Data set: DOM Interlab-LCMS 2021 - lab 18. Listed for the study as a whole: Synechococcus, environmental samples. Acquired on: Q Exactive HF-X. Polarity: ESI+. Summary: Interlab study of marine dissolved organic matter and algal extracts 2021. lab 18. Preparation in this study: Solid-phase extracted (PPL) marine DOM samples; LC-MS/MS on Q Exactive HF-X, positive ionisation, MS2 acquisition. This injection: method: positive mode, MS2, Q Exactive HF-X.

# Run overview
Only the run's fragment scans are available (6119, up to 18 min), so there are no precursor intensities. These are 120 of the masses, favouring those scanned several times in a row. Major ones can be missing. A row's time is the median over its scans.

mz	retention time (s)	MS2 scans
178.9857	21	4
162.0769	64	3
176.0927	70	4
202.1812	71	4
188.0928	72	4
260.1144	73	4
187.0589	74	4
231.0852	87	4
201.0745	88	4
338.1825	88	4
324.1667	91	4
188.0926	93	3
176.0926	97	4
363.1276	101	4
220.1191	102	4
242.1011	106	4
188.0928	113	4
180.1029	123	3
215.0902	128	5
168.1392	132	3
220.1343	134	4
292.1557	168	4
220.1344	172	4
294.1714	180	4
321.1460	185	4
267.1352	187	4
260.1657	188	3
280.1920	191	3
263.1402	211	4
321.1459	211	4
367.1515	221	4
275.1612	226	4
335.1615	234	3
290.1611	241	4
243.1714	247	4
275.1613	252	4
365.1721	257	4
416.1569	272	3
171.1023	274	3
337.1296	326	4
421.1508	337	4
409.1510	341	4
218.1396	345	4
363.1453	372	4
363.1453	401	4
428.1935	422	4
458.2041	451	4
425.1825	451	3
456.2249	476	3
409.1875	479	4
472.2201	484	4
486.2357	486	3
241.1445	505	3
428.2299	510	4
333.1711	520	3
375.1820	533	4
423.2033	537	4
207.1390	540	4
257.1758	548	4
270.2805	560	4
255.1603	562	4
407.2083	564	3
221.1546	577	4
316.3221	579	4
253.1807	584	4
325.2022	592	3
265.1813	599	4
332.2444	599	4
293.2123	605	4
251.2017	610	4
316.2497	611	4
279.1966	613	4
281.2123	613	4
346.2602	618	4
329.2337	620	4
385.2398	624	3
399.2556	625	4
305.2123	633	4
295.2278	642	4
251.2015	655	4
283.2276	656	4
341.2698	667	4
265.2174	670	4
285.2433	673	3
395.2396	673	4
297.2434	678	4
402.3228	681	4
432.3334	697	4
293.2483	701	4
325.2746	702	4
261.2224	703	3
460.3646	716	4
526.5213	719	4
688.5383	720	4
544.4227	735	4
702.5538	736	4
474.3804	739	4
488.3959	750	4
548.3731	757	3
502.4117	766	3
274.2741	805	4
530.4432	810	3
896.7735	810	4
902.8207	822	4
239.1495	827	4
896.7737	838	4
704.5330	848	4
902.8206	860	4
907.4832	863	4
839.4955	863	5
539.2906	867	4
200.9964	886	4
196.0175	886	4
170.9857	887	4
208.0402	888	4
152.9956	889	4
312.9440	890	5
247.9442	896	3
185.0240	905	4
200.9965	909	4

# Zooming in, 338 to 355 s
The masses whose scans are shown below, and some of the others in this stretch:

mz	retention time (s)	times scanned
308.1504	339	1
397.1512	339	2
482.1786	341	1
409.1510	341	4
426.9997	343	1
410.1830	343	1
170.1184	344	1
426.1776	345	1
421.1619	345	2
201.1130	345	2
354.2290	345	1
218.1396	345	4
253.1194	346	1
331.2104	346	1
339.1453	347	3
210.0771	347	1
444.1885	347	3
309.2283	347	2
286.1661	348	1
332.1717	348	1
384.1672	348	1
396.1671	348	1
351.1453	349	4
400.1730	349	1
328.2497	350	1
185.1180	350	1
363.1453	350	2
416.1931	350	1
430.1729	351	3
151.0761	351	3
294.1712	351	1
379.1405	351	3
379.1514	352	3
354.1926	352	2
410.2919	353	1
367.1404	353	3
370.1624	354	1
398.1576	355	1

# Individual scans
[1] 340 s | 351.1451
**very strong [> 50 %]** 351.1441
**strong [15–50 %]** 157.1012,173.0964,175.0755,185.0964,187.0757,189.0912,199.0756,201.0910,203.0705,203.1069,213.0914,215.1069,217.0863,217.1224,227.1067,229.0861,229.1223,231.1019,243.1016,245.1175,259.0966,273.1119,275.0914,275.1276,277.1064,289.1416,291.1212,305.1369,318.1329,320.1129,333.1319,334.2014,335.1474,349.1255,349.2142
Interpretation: Ion C18H23O7+, likely [M+H]+ of C18H22O7; structure open.
Fragment ions:
  m/z 157.1012 C12H13+ loss of C6H10O7
  m/z 173.0964 C12H13O+ loss of C6H10O6
  m/z 175.0755 C11H11O2+ loss of C7H12O5
  m/z 185.0964 C13H13O+ loss of C5H10O6
  m/z 187.0757 C12H11O2+ loss of C6H12O5
  m/z 189.0912 C12H13O2+ loss of C6H10O5
  m/z 199.0756 C13H11O2+ loss of C5H12O5
  m/z 201.0910 C13H13O2+ loss of C5H10O5
  m/z 203.0705 C12H11O3+ loss of C6H12O4
  m/z 203.1069 C13H15O2+ loss of C5H8O5
  m/z 213.0914 C14H13O2+ loss of C4H10O5
  m/z 215.1069 C14H15O2+ loss of C4H8O5
  m/z 217.0863 C13H13O3+ loss of C5H10O4
  m/z 217.1224 C14H17O2+ loss of C4H6O5
  m/z 227.1067 C15H15O2+ loss of C3H8O5
  m/z 229.0861 C14H13O3+ loss of C4H10O4
  m/z 229.1223 C15H17O2+ loss of C3H6O5
  m/z 231.1019 C14H15O3+ loss of C4H8O4
  m/z 243.1016 C15H15O3+ loss of C3H8O4
  m/z 245.1175 C15H17O3+ loss of C3H6O4
  m/z 259.0966 C15H15O4+ loss of C3H8O3
  m/z 273.1119 C16H17O4+ loss of C2H6O3
  m/z 275.0914 C15H15O5+ loss of C3H8O2
  m/z 275.1276 C16H19O4+ loss of C2H4O3
  m/z 277.1064 C15H17O5+ loss of C3H6O2
  m/z 351.1441 C18H23O7+ (precursor)

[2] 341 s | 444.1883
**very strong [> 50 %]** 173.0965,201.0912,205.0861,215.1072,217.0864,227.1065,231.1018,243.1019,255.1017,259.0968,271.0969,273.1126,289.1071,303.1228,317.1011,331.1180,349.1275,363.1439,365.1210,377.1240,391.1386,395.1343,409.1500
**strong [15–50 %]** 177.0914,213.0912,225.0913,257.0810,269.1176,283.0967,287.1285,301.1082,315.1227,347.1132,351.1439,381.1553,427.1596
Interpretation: Tentative composition C20H30NO10+.
Fragment ions:
  m/z 173.0965 C12H13O+
  m/z 177.0914 C11H13O2+
  m/z 201.0912 C13H13O2+
  m/z 205.0861 C12H13O3+
  m/z 213.0912 C14H13O2+
  m/z 215.1072 C14H15O2+
  m/z 217.0864 C13H13O3+
  m/z 225.0913 C15H13O2+
  m/z 227.1065 C15H15O2+
  m/z 231.1018 C14H15O3+
  m/z 243.1019 C15H15O3+
  m/z 269.1176 C17H17O3+
  m/z 283.0967 C17H15O4+
  m/z 287.1285 C17H19O4+
  m/z 301.1082 C17H17O5+
  m/z 303.1228 C17H19O5+
  m/z 315.1227 C18H19O5+
  m/z 317.1011 C17H17O6+
  m/z 331.1180 C18H19O6+
  m/z 347.1132 C18H19O7+
  m/z 349.1275 C18H21O7+
  m/z 351.1439 C18H23O7+ loss of C2H7NO3
  m/z 363.1439 C19H23O7+
  m/z 377.1240 C19H21O8+
  m/z 381.1553 C19H25O8+ loss of CH5NO2
  m/z 391.1386 C20H23O8+ loss of 2 H2O + NH3
  m/z 395.1343 C19H23O9+
  m/z 409.1500 C20H25O9+ loss of H2O + NH3
  m/z 427.1596 C20H27O10+ loss of NH3

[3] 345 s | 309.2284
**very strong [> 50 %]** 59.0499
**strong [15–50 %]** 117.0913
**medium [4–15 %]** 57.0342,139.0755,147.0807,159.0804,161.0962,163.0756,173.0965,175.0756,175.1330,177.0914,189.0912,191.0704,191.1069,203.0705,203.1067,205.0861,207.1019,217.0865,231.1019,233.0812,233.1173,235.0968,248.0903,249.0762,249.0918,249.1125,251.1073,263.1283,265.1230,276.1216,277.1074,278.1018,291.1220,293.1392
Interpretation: Tentatively PPG (5), CC(O)COC(C)COC(C)COC(C)COC(C)CO or a related isomer (C15H32O6, [M+H]+). Class: Organooxygen compounds.
Fragment ions:
  m/z 57.0342 C3H5O+
  m/z 59.0499 C3H7O+
  m/z 117.0913 C6H13O2+ loss of C9H20O4
  m/z 139.0755 C8H11O2+
  m/z 147.0807 C10H11O+
  m/z 161.0962 C11H13O+
  m/z 175.1330 C9H19O3+ loss of C6H14O3
Structure candidates for C15H32O6 [M+H]+, most likely first:
  PPG (5), CC(O)COC(C)COC(C)COC(C)COC(C)CO (43%)
  CC(O)COC(C)COCC(C)OCC(C)OCC(C)O (14%)
  other (43%)

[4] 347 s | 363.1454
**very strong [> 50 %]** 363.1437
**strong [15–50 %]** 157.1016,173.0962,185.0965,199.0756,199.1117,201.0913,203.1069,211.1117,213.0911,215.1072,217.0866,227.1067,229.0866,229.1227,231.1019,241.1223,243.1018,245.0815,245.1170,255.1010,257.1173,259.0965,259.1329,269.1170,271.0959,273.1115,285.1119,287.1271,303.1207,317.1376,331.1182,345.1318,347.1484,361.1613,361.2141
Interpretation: Ion C19H23O7+, likely [M+H]+ of C19H22O7; structure open.
Fragment ions:
  m/z 157.1016 C12H13+
  m/z 173.0962 C12H13O+ loss of C7H10O6
  m/z 185.0965 C13H13O+ loss of C6H10O6
  m/z 199.0756 C13H11O2+ loss of C6H12O5
  m/z 199.1117 C14H15O+ loss of C5H8O6
  m/z 201.0913 C13H13O2+ loss of C6H10O5
  m/z 203.1069 C13H15O2+ loss of C6H8O5
  m/z 211.1117 C15H15O+ loss of C4H8O6
  m/z 213.0911 C14H13O2+ loss of C5H10O5
  m/z 215.1072 C14H15O2+ loss of C5H8O5
  m/z 217.0866 C13H13O3+ loss of C6H10O4
  m/z 227.1067 C15H15O2+ loss of C4H8O5
  m/z 229.0866 C14H13O3+ loss of C5H10O4
  m/z 229.1227 C15H17O2+ loss of C4H6O5
  m/z 231.1019 C14H15O3+ loss of C5H8O4
  m/z 241.1223 C16H17O2+ loss of C3H6O5
  m/z 243.1018 C15H15O3+ loss of C4H8O4
  m/z 245.0815 C14H13O4+ loss of C5H10O3
  m/z 245.1170 C15H17O3+ loss of C4H6O4
  m/z 255.1010 C16H15O3+ loss of C3H8O4
  m/z 257.1173 C16H17O3+ loss of C3H6O4
  m/z 259.0965 C15H15O4+ loss of C4H8O3
  m/z 259.1329 C16H19O3+ loss of C3H4O4
  m/z 269.1170 C17H17O3+ loss of C2H6O4
  m/z 271.0959 C16H15O4+ loss of C3H8O3
  m/z 273.1115 C16H17O4+ loss of C3H6O3
  m/z 285.1119 C17H17O4+ loss of C2H6O3
  m/z 287.1271 C17H19O4+ loss of C2H4O3
  m/z 317.1376 C18H21O5+ loss of CH2O2
  m/z 331.1182 C18H19O6+ loss of CH4O
  m/z 363.1437 C19H23O7+ (precursor)

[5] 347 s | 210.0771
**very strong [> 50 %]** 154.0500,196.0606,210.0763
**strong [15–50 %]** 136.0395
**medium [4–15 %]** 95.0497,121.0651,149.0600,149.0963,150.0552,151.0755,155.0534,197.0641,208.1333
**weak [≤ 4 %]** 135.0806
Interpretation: Ion C10H12NO4+, likely [M+H]+ of C10H11NO4; structure open.
Fragment ions:
  m/z 95.0497 C6H7O+ loss of C4H5NO3
  m/z 121.0651 C8H9O+ loss of C2H3NO3
  m/z 136.0395 C7H6NO2+ loss of C3H6O2
  m/z 149.0600 C9H9O2+ loss of CH3NO2
  m/z 150.0552 C8H8NO2+ loss of C2H4O2
  m/z 151.0755 C9H11O2+ loss of CHNO2
  m/z 154.0500 C7H8NO3+ loss of C3H4O
  m/z 196.0606 C9H10NO4+ loss of CH2
  m/z 210.0763 C10H12NO4+ (precursor)

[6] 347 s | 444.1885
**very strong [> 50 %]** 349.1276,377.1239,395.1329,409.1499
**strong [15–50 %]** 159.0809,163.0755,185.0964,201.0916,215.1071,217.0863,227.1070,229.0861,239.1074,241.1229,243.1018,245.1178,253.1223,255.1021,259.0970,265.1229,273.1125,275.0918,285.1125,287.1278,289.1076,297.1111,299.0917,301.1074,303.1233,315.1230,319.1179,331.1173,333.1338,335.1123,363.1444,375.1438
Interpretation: Tentative composition C20H30NO10+.
Fragment ions:
  m/z 159.0809 C11H11O+
  m/z 163.0755 C10H11O2+
  m/z 185.0964 C13H13O+
  m/z 201.0916 C13H13O2+
  m/z 215.1071 C14H15O2+
  m/z 217.0863 C13H13O3+
  m/z 227.1070 C15H15O2+
  m/z 229.0861 C14H13O3+
  m/z 239.1074 C16H15O2+
  m/z 241.1229 C16H17O2+
  m/z 243.1018 C15H15O3+
  m/z 245.1178 C15H17O3+ loss of C5H13NO7
  m/z 253.1223 C17H17O2+
  m/z 265.1229 C18H17O2+
  m/z 285.1125 C17H17O4+
  m/z 287.1278 C17H19O4+
  m/z 299.0917 C17H15O5+
  m/z 301.1074 C17H17O5+
  m/z 303.1233 C17H19O5+
  m/z 315.1230 C18H19O5+
  m/z 319.1179 C17H19O6+
  m/z 331.1173 C18H19O6+
  m/z 333.1338 C18H21O6+
  m/z 335.1123 C17H19O7+
  m/z 349.1276 C18H21O7+
  m/z 363.1444 C19H23O7+
  m/z 377.1239 C19H21O8+
  m/z 395.1329 C19H23O9+
  m/z 409.1499 C20H25O9+ loss of H2O + NH3

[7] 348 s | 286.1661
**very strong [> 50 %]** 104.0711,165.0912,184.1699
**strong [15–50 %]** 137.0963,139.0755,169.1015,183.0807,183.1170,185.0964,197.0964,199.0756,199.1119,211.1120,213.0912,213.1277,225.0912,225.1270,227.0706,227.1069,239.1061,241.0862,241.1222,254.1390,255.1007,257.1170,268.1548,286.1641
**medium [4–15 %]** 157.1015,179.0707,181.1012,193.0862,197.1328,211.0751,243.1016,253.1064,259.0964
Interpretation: Tentative composition C14H24NO5+.
Fragment ions:
  m/z 104.0711 C4H10NO2+ loss of C10H14O3
  m/z 137.0963 C9H13O+ loss of C5H11NO4
  m/z 139.0755 C8H11O2+ loss of C6H13NO3
  m/z 157.1015 C12H13+
  m/z 165.0912 C10H13O2+ loss of C4H11NO3
  m/z 169.1015 C13H13+
  m/z 183.0807 C13H11O+
  m/z 184.1699 C11H22NO+ loss of C3H2O4
  m/z 185.0964 C13H13O+
  m/z 193.0862 C11H13O3+
  m/z 197.0964 C14H13O+
  m/z 254.1390 C13H20NO4+ loss of CH4O
  m/z 268.1548 C14H22NO4+ loss of H2O
  m/z 286.1641 C14H24NO5+ (precursor)

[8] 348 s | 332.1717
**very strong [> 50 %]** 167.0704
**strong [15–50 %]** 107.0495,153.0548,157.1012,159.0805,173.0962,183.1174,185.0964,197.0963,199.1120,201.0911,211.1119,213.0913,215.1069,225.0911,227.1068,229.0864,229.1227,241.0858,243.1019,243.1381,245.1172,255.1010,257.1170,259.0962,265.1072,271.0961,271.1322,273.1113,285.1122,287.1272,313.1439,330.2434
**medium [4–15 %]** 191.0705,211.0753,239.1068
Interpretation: Likely calcium adduct ion: CaC15H32O3S+.

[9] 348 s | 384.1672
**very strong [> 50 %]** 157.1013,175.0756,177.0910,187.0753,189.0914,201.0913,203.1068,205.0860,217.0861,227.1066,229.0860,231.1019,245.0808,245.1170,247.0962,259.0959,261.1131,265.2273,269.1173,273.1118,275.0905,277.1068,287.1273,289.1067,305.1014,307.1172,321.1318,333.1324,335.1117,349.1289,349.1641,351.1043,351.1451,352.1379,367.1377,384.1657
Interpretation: Tentative composition C18H26NO8+.
Fragment ions:
  m/z 157.1013 C12H13+
  m/z 175.0756 C11H11O2+
  m/z 177.0910 C11H13O2+
  m/z 187.0753 C12H11O2+ loss of C6H15NO6
  m/z 189.0914 C12H13O2+ loss of C6H13NO6
  m/z 201.0913 C13H13O2+ loss of C5H13NO6
  m/z 203.1068 C13H15O2+ loss of C5H11NO6
  m/z 205.0860 C12H13O3+ loss of C6H13NO5
  m/z 217.0861 C13H13O3+ loss of C5H13NO5
  m/z 227.1066 C15H15O2+
  m/z 231.1019 C14H15O3+ loss of C4H11NO5
  m/z 245.1170 C15H17O3+ loss of C3H9NO5
  m/z 247.0962 C14H15O4+ loss of C4H11NO4
  m/z 259.0959 C15H15O4+
  m/z 261.1131 C15H17O4+ loss of C3H9NO4
  m/z 269.1173 C17H17O3+
  m/z 273.1118 C16H17O4+
  m/z 275.0905 C15H15O5+
  m/z 277.1068 C15H17O5+ loss of C3H9NO3
  m/z 287.1273 C17H19O4+
  m/z 289.1067 C16H17O5+
  m/z 305.1014 C16H17O6+
  m/z 307.1172 C16H19O6+ loss of C2H7NO2
  m/z 335.1117 C17H19O7+
  m/z 349.1289 C18H21O7+ loss of H2O + NH3
  m/z 352.1379 C17H22NO7+ loss of CH4O
  m/z 367.1377 C18H23O8+ loss of NH3
  m/z 384.1657 C18H26NO8+ (precursor)

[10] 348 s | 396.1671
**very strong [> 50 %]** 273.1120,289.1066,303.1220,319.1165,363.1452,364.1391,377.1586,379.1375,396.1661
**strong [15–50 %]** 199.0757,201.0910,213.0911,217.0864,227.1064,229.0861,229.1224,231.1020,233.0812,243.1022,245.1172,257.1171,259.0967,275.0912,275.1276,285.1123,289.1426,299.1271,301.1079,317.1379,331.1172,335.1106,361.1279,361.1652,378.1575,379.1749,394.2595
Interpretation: Tentative composition C19H26NO8+.
Fragment ions:
  m/z 199.0757 C13H11O2+ loss of C6H15NO6
  m/z 201.0910 C13H13O2+ loss of C6H13NO6
  m/z 213.0911 C14H13O2+ loss of C5H13NO6
  m/z 217.0864 C13H13O3+ loss of C6H13NO5
  m/z 227.1064 C15H15O2+ loss of C4H11NO6
  m/z 229.0861 C14H13O3+ loss of C5H13NO5
  m/z 229.1224 C15H17O2+ loss of C4H9NO6
  m/z 231.1020 C14H15O3+ loss of C5H11NO5
  m/z 233.0812 C13H13O4+ loss of C6H13NO4
  m/z 243.1022 C15H15O3+ loss of C4H11NO5
  m/z 245.1172 C15H17O3+ loss of C4H9NO5
  m/z 257.1171 C16H17O3+ loss of C3H9NO5
  m/z 259.0967 C15H15O4+ loss of C4H11NO4
  m/z 273.1120 C16H17O4+ loss of C3H9NO4
  m/z 275.0912 C15H15O5+ loss of C4H11NO3
  m/z 275.1276 C16H19O4+ loss of C3H7NO4
  m/z 285.1123 C17H17O4+
  m/z 289.1066 C16H17O5+ loss of C3H9NO3
  m/z 289.1426 C17H21O4+ loss of C2H5NO4
  m/z 299.1271 C18H19O4+
  m/z 301.1079 C17H17O5+
  m/z 303.1220 C17H19O5+ loss of C2H7NO3
  m/z 317.1379 C18H21O5+ loss of CH5NO3
  m/z 319.1165 C17H19O6+ loss of C2H7NO2
  m/z 331.1172 C18H19O6+
  m/z 361.1279 C19H21O7+ loss of H2O + NH3
  m/z 364.1391 C18H22NO7+ loss of CH4O
  m/z 378.1575 C19H24NO7+ loss of H2O
  m/z 396.1661 C19H26NO8+ (precursor)

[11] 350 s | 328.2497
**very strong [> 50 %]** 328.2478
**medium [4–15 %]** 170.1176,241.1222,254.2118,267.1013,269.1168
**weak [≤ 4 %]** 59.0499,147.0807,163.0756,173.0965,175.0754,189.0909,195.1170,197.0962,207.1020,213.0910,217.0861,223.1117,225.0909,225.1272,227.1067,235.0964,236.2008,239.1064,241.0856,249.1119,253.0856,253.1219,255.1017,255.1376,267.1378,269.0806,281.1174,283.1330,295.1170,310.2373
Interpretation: Tentative composition C18H34NO4+.

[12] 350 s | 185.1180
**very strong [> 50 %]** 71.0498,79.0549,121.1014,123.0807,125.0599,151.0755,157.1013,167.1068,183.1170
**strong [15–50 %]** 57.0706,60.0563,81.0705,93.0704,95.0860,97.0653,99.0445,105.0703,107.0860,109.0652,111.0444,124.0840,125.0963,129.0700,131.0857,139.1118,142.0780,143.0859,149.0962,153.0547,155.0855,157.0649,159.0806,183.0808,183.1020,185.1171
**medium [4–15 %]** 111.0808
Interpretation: The ion is C10H17O3+.
Fragment ions:
  m/z 57.0706 C4H9+ loss of C6H8O3
  m/z 71.0498 C4H7O+ loss of C6H10O2
  m/z 79.0549 C6H7+ loss of C4H10O3
  m/z 81.0705 C6H9+ loss of C4H8O3
  m/z 93.0704 C7H9+ loss of C3H8O3
  m/z 95.0860 C7H11+ loss of C3H6O3
  m/z 97.0653 C6H9O+ loss of C4H8O2
  m/z 99.0445 C5H7O2+ loss of C5H10O
  m/z 105.0703 C8H9+
  m/z 107.0860 C8H11+ loss of C2H6O3
  m/z 109.0652 C7H9O+ loss of C3H8O2
  m/z 111.0444 C6H7O2+ loss of C4H10O
  m/z 111.0808 C7H11O+ loss of C3H6O2
  m/z 121.1014 C9H13+ loss of CH2O2 + H2O
  m/z 123.0807 C8H11O+ loss of C2H6O2
  m/z 125.0599 C7H9O2+ loss of C3H8O
  m/z 125.0963 C8H13O+ loss of C2H4O2
  m/z 131.0857 C10H11+ loss of 3 H2O
  m/z 139.1118 C9H15O+ loss of CH2O2
  m/z 149.0962 C10H13O+ loss of 2 H2O
  m/z 151.0755 C9H11O2+
  m/z 167.1068 C10H15O2+ loss of H2O
  m/z 185.1171 C10H17O3+ (precursor)

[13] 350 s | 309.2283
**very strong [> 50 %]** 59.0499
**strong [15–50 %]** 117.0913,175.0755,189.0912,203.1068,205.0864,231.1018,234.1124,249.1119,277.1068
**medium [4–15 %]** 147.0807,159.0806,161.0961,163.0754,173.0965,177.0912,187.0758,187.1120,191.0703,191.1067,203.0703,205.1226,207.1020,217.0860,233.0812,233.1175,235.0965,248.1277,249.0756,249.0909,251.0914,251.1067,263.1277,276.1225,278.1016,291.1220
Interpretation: The ion is C15H33O6+. A better scan would help confirm this.

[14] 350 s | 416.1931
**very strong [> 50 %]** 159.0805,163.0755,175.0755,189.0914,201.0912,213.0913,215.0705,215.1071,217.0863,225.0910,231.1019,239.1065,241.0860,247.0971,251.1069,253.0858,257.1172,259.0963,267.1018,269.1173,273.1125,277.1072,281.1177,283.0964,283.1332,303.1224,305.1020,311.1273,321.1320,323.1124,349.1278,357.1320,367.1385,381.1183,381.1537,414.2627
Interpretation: Tentative composition C19H30NO9+.
Fragment ions:
  m/z 159.0805 C11H11O+
  m/z 163.0755 C10H11O2+
  m/z 175.0755 C11H11O2+
  m/z 189.0914 C12H13O2+
  m/z 201.0912 C13H13O2+
  m/z 213.0913 C14H13O2+
  m/z 215.0705 C13H11O3+
  m/z 215.1071 C14H15O2+
  m/z 217.0863 C13H13O3+
  m/z 225.0910 C15H13O2+
  m/z 239.1065 C16H15O2+
  m/z 251.1069 C17H15O2+
  m/z 253.0858 C16H13O3+
  m/z 257.1172 C16H17O3+
  m/z 267.1018 C17H15O3+
  m/z 269.1173 C17H17O3+
  m/z 273.1125 C16H17O4+
  m/z 281.1177 C18H17O3+
  m/z 283.0964 C17H15O4+
  m/z 283.1332 C18H19O3+
  m/z 303.1224 C17H19O5+
  m/z 305.1020 C16H17O6+
  m/z 323.1124 C16H19O7+
  m/z 349.1278 C18H21O7+
  m/z 367.1385 C18H23O8+
  m/z 381.1537 C19H25O8+ loss of H2O + NH3

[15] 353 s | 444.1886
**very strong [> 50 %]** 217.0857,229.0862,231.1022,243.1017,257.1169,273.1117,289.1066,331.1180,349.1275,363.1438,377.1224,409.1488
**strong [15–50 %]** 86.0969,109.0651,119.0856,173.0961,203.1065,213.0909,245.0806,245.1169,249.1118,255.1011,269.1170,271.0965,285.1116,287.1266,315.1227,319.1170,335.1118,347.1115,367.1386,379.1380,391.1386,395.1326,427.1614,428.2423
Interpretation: Tentative composition C20H30NO10+.
Fragment ions:
  m/z 109.0651 C7H9O+
  m/z 119.0856 C9H11+
  m/z 173.0961 C12H13O+
  m/z 203.1065 C13H15O2+
  m/z 213.0909 C14H13O2+
  m/z 217.0857 C13H13O3+
  m/z 229.0862 C14H13O3+
  m/z 231.1022 C14H15O3+
  m/z 243.1017 C15H15O3+
  m/z 245.1169 C15H17O3+ loss of C5H13NO7
  m/z 249.1118 C14H17O4+ loss of C6H13NO6
  m/z 269.1170 C17H17O3+
  m/z 285.1116 C17H17O4+
  m/z 315.1227 C18H19O5+
  m/z 319.1170 C17H19O6+
  m/z 331.1180 C18H19O6+
  m/z 335.1118 C17H19O7+
  m/z 347.1115 C18H19O7+
  m/z 349.1275 C18H21O7+
  m/z 363.1438 C19H23O7+
  m/z 367.1386 C18H23O8+ loss of C2H7NO2
  m/z 377.1224 C19H21O8+
  m/z 379.1380 C19H23O8+
  m/z 391.1386 C20H23O8+ loss of 2 H2O + NH3
  m/z 395.1326 C19H23O9+
  m/z 409.1488 C20H25O9+ loss of H2O + NH3
  m/z 427.1614 C20H27O10+ loss of NH3

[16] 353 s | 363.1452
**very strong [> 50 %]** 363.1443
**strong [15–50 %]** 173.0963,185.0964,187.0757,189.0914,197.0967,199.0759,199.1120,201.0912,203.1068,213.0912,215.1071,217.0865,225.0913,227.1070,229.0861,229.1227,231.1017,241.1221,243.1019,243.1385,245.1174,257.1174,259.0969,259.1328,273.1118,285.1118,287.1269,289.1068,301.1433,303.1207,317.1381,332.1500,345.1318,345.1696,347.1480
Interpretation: Ion C19H23O7+, likely [M+H]+ of C19H22O7; structure open.
Fragment ions:
  m/z 173.0963 C12H13O+ loss of C7H10O6
  m/z 185.0964 C13H13O+ loss of C6H10O6
  m/z 187.0757 C12H11O2+ loss of C7H12O5
  m/z 189.0914 C12H13O2+ loss of C7H10O5
  m/z 197.0967 C14H13O+ loss of C5H10O6
  m/z 199.0759 C13H11O2+ loss of C6H12O5
  m/z 199.1120 C14H15O+ loss of C5H8O6
  m/z 201.0912 C13H13O2+ loss of C6H10O5
  m/z 203.1068 C13H15O2+ loss of C6H8O5
  m/z 213.0912 C14H13O2+ loss of C5H10O5
  m/z 215.1071 C14H15O2+ loss of C5H8O5
  m/z 217.0865 C13H13O3+ loss of C6H10O4
  m/z 225.0913 C15H13O2+ loss of C4H10O5
  m/z 227.1070 C15H15O2+ loss of C4H8O5
  m/z 229.0861 C14H13O3+ loss of C5H10O4
  m/z 229.1227 C15H17O2+ loss of C4H6O5
  m/z 231.1017 C14H15O3+ loss of C5H8O4
  m/z 241.1221 C16H17O2+ loss of C3H6O5
  m/z 243.1019 C15H15O3+ loss of C4H8O4
  m/z 243.1385 C16H19O2+ loss of C3H4O5
  m/z 245.1174 C15H17O3+ loss of C4H6O4
  m/z 257.1174 C16H17O3+ loss of C3H6O4
  m/z 259.0969 C15H15O4+ loss of C4H8O3
  m/z 259.1328 C16H19O3+ loss of C3H4O4
  m/z 273.1118 C16H17O4+ loss of C3H6O3
  m/z 285.1118 C17H17O4+ loss of C2H6O3
  m/z 287.1269 C17H19O4+ loss of C2H4O3
  m/z 289.1068 C16H17O5+ loss of C3H6O2
  m/z 301.1433 C18H21O4+ loss of CH2O3
  m/z 317.1381 C18H21O5+ loss of CH2O2
  m/z 363.1443 C19H23O7+ (precursor)

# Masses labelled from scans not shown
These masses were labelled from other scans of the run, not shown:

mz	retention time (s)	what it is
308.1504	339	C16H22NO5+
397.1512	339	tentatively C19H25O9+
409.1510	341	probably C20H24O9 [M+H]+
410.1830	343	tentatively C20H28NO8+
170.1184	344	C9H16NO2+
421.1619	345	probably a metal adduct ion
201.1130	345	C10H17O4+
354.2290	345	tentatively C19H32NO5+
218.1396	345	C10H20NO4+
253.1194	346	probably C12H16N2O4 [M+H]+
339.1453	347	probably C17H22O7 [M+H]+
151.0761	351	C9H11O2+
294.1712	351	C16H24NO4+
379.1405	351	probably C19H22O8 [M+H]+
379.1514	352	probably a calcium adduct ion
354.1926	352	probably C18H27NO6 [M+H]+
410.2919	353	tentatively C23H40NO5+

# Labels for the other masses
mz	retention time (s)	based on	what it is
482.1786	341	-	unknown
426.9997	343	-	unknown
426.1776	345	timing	probably [M+NH4]+ of the molecule that gives 409.1510 (C20H24O9)
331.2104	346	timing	probably [M+Na]+ of the molecule that gives 309.2283 (tentatively PPG (5) or an isomer), usually a lab contaminant
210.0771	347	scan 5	probably C10H11NO4 [M+H]+
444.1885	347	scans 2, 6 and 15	tentatively C20H30NO10+
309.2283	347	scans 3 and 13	tentatively PPG (5) or an isomer, C15H32O6 [M+H]+, usually a lab contaminant
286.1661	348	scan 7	tentatively C14H24NO5+
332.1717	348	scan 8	probably a calcium adduct ion
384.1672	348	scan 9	tentatively C18H26NO8+
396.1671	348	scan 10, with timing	probably [M+NH4]+ of the molecule that gives 379.1405 (C19H22O8)
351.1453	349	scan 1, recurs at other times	probably C18H22O7 [M+H]+ (perhaps background, or a peak's tail)
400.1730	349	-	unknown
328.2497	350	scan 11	tentatively C18H34NO4+
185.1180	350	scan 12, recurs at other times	C10H17O3+ (perhaps background, or a peak's tail)
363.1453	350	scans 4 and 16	probably C19H22O7 [M+H]+
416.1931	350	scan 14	tentatively C19H30NO9+
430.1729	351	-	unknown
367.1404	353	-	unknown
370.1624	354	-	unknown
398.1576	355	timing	probably [M+2Na-H]+ of the molecule that gives 354.1926 (C18H27NO6)

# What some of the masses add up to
- At 341 s, 2 masses probably come from one molecule, C20H24O9: 409.1510 [M+H]+ and 426.1776 [M+NH4]+.
- At 347 s, 2 masses probably come from one molecule, tentatively PPG (5) or an isomer (C15H32O6), usually a lab contaminant: 309.2283 [M+H]+ and 331.2104 [M+Na]+.
- At 351 s, 2 masses probably come from one molecule, C19H22O8: 379.1405 [M+H]+ and 396.1671 [M+NH4]+.
- At 352 s, 2 masses probably come from one molecule, C18H27NO6: 354.1926 [M+H]+ and 398.1576 [M+2Na-H]+.